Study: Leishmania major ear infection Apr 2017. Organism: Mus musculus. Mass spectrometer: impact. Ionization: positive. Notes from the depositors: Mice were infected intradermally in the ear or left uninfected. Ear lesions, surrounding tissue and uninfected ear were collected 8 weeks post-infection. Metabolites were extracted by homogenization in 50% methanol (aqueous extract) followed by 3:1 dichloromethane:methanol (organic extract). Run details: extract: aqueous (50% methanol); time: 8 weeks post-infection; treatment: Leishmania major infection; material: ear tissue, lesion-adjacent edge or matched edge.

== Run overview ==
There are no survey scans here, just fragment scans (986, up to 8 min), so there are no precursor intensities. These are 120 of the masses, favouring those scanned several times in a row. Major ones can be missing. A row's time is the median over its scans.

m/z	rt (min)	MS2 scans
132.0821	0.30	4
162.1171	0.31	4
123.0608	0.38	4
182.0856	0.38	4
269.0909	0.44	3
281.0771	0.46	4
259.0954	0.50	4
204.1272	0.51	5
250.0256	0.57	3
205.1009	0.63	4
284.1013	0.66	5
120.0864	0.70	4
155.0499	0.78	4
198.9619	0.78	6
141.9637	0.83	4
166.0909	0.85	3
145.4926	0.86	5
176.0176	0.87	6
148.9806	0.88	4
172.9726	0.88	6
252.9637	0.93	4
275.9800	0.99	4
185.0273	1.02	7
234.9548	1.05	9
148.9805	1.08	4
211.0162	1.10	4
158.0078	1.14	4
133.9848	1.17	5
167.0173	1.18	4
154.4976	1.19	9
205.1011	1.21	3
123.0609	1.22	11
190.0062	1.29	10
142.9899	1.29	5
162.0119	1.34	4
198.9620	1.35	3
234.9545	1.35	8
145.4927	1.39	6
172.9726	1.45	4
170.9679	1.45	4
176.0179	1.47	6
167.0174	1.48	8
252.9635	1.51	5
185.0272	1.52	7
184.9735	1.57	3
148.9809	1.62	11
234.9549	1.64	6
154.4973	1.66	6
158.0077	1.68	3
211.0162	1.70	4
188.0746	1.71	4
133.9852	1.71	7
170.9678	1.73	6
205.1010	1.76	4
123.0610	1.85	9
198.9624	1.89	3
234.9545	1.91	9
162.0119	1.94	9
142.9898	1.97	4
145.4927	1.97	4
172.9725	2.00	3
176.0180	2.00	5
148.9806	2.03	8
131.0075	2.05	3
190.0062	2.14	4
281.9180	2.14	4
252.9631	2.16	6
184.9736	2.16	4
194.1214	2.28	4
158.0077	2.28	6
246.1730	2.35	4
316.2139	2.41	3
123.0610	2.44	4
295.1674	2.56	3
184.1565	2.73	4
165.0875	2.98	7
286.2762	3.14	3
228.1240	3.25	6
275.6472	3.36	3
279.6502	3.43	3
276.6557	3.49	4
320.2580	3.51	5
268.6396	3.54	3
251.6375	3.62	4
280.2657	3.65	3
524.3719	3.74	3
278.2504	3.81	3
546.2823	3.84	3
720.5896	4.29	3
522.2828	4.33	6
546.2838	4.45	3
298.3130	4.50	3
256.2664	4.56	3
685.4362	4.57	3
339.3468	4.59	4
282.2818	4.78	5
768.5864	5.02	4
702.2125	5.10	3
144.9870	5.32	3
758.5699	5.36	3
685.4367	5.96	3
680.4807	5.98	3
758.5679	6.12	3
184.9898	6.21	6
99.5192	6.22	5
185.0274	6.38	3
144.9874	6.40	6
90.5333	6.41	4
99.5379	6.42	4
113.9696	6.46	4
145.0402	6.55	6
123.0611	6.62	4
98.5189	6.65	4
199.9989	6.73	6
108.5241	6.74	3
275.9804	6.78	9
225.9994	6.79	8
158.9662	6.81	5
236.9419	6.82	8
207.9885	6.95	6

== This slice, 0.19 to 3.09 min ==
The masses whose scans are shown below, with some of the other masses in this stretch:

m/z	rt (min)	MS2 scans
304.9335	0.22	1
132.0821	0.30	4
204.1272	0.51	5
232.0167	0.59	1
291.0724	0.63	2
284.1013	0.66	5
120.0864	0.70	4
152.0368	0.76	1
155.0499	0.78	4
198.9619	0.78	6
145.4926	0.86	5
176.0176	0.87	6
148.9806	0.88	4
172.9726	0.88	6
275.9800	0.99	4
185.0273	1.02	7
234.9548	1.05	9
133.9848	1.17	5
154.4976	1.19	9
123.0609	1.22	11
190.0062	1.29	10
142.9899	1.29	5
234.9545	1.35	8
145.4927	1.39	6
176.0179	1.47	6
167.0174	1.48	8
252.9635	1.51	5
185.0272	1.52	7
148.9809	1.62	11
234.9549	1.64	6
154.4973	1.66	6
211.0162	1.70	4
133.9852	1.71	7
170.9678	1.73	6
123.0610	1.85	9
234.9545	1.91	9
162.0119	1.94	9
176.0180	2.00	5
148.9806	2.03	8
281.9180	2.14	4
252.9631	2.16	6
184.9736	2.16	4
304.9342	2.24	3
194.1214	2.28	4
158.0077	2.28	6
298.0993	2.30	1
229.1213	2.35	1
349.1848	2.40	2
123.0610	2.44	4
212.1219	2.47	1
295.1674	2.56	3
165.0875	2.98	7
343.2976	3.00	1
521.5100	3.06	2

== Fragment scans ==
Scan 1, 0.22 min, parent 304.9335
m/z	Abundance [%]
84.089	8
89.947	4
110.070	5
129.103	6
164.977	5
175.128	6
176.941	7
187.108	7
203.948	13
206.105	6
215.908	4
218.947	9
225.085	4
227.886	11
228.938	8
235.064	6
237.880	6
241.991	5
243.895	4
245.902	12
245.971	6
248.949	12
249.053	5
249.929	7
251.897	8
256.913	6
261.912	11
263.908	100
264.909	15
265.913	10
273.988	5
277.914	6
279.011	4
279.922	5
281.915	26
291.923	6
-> Likely inorganic or metal-containing ion. A better scan would help confirm this. (p = 0.78)

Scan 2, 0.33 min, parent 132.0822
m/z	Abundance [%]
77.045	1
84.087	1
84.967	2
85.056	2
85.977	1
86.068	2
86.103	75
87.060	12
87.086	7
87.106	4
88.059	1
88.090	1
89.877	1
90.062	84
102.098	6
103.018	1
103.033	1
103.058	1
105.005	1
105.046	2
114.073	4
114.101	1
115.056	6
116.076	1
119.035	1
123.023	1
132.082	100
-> Losses from the precursor: CH3NO to 87.060.

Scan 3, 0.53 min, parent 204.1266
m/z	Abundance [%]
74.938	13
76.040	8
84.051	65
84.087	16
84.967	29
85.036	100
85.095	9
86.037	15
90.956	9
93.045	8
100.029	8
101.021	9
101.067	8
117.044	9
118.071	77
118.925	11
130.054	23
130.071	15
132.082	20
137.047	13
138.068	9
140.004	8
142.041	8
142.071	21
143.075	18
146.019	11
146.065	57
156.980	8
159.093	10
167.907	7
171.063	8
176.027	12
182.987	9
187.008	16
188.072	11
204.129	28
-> Unassigned.

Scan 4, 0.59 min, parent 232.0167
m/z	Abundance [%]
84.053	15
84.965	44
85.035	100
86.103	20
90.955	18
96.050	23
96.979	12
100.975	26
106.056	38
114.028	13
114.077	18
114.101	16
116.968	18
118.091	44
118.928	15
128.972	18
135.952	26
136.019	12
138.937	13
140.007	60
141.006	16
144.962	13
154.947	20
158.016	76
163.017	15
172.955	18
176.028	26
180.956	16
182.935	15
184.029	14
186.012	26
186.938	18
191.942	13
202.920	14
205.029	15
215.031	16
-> Losses from the precursor: CH2O2 to 186.012, C2H2O3 to 158.016.

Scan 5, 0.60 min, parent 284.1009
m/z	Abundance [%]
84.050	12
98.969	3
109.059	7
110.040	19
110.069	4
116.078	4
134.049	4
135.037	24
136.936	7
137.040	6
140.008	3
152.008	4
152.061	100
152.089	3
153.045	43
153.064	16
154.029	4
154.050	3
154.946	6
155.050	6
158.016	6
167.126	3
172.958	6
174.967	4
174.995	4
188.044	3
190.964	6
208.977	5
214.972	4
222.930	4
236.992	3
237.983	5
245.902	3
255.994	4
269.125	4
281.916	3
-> Ion formula probably C10H14N5O5+. Much of the strong signal is not assigned to this ion.

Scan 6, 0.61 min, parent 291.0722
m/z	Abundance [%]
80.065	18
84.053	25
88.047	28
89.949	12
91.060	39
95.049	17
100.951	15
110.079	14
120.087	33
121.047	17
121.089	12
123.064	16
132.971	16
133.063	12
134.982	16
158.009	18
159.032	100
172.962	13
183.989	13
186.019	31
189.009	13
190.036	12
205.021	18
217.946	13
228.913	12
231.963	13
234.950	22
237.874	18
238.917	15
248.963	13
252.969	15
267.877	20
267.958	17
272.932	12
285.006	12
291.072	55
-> Losses from the precursor: C5H8O4 to 159.032.

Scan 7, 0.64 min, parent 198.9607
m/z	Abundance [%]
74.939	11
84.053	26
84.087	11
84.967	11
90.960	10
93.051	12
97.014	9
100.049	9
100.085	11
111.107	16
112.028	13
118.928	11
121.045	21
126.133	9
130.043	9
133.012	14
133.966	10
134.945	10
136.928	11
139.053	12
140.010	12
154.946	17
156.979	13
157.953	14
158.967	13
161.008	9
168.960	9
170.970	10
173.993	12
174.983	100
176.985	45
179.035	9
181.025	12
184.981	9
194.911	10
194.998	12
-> Ion formula probably C9H4KOS+. Much of the strong signal is not assigned to this ion.

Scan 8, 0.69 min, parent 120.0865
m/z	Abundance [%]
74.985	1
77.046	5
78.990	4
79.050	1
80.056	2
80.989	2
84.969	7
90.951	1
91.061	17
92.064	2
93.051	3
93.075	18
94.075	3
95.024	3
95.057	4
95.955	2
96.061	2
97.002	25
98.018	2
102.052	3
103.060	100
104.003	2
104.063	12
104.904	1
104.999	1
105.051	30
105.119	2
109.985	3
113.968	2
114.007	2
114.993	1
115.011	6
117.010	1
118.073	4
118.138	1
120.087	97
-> Losses from the precursor: NH3 to 103.060, HCN to 93.075.

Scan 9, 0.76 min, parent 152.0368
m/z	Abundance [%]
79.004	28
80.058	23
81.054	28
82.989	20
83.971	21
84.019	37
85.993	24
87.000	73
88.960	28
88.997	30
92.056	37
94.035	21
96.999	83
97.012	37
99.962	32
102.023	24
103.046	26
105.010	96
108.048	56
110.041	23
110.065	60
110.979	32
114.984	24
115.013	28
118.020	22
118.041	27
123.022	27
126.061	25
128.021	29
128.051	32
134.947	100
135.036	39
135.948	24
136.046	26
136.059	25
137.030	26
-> Losses from the precursor: CO2 to 108.048.

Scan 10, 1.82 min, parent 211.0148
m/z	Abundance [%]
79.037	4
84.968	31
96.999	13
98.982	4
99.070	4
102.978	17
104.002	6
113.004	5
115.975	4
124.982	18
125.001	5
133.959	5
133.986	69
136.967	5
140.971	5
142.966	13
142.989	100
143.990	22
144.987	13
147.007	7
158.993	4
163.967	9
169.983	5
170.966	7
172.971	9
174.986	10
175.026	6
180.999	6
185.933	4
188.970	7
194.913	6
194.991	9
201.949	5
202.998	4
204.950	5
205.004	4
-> Likely inorganic or metal-containing ion. (p = 0.80)

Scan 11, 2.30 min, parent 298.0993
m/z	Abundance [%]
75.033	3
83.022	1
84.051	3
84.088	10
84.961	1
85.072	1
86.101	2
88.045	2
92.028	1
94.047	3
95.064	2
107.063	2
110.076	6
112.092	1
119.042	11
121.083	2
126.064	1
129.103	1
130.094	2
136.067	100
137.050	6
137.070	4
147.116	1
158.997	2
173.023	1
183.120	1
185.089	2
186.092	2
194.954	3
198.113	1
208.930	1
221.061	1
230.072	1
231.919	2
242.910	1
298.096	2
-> Ion formula probably C11H16N5O3S+. A better scan would help confirm this. (p = 0.57).
Chance of each structure for C11H15N5O3S [M+H]+: 5'-methylthioadenosine, CSCC1OC(n2cnc3c(N)ncnc32)C(O)C1O, p=12%; not listed, p=88%

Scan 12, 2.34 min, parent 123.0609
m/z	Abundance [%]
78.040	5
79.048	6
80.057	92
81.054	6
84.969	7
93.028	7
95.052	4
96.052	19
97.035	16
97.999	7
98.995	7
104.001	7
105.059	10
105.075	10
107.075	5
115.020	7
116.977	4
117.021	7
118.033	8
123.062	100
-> Losses from the precursor: HCN to 96.052, HNCO to 80.057.

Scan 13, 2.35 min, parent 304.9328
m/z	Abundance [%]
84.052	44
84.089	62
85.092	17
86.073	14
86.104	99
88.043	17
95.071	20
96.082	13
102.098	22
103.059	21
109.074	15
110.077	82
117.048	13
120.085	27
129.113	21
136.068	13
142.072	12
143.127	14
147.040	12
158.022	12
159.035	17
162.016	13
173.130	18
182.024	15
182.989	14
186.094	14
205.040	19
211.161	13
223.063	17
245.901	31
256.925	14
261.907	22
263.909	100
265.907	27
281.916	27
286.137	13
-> Likely inorganic or metal-containing ion. A better scan would help confirm this. (p = 0.78)

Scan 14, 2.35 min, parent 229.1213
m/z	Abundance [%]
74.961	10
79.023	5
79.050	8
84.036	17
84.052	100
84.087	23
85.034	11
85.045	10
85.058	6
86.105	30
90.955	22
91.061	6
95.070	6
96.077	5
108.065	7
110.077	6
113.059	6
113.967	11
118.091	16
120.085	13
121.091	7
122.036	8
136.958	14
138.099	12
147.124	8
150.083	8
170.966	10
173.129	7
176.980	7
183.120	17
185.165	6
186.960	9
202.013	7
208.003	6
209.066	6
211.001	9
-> Not annotated.

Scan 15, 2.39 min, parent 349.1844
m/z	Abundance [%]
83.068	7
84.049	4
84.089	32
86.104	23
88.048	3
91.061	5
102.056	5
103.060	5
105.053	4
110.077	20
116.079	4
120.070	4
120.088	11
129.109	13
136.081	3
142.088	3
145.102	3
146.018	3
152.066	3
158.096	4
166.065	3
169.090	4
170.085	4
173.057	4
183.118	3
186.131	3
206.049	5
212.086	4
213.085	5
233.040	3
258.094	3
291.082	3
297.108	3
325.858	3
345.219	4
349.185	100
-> Unassigned.

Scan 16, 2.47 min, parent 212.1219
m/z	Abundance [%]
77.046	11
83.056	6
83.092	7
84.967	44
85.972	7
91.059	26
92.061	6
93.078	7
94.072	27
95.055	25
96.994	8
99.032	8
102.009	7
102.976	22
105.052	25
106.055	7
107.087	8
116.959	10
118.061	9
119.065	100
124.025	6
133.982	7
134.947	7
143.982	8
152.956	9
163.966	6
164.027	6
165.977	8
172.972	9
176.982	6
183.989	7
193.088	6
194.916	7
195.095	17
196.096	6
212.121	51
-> Losses from the precursor: NH3 to 195.095.

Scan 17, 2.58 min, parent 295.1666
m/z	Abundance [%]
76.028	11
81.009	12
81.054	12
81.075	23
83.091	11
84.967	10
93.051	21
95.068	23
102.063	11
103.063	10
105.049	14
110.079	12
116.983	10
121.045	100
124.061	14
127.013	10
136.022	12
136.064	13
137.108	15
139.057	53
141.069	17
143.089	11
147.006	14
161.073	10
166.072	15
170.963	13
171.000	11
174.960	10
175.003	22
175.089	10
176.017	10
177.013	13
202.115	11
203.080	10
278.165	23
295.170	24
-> No confident match or formula.

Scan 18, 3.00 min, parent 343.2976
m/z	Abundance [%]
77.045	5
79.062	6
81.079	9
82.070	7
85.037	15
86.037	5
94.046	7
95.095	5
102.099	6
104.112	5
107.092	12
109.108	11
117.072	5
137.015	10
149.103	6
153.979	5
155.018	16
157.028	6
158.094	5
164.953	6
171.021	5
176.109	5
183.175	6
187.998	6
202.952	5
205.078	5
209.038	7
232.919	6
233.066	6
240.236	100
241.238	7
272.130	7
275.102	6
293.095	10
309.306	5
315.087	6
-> Ion formula probably C19H39N2O3+. Much of the strong signal is not assigned to this ion.

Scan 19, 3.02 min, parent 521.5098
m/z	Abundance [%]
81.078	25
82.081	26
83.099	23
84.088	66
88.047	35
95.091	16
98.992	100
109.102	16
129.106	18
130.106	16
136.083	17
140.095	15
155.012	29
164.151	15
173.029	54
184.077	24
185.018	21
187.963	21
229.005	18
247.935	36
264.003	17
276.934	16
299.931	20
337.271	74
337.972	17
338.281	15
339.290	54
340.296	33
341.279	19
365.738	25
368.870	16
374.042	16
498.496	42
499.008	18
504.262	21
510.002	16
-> Not annotated.

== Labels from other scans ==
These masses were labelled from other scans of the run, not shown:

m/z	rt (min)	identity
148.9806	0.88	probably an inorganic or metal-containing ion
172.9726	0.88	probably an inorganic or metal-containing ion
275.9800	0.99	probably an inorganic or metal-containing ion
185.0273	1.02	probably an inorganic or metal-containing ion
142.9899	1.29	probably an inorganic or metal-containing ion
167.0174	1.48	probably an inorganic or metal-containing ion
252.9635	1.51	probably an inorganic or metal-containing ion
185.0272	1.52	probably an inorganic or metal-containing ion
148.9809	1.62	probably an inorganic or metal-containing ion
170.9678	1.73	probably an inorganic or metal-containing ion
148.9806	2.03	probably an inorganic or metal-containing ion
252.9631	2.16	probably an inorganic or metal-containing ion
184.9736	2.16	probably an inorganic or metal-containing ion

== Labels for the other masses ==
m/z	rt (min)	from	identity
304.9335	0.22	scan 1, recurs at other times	probably an inorganic or metal-containing ion (perhaps background, or a peak's tail)
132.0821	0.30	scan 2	unknown
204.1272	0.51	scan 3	unknown
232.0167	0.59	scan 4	unknown
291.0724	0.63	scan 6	unknown
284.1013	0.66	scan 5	tentatively C10H14N5O5+ (the spectrum may be mixed)
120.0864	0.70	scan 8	unknown
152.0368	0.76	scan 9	unknown
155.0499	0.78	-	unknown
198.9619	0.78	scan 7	tentatively C9H4KOS+ (the spectrum may be mixed)
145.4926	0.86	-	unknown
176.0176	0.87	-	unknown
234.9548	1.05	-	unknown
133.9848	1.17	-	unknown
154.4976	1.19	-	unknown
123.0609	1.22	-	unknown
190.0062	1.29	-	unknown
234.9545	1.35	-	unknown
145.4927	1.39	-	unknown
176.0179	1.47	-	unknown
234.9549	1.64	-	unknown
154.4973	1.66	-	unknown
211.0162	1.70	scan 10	probably an inorganic or metal-containing ion
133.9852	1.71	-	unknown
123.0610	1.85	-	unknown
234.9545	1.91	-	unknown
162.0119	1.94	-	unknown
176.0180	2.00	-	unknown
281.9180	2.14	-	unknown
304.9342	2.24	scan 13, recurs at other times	probably an inorganic or metal-containing ion (perhaps background, or a peak's tail)
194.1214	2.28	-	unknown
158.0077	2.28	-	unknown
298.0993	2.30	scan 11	tentatively C11H16N5O3S+
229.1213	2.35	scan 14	unknown
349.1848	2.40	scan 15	unknown
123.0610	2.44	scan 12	unknown
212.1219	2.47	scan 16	unknown
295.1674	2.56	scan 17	unknown
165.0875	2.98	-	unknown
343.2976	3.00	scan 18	tentatively C19H39N2O3+ (the spectrum may be mixed)
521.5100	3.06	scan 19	unknown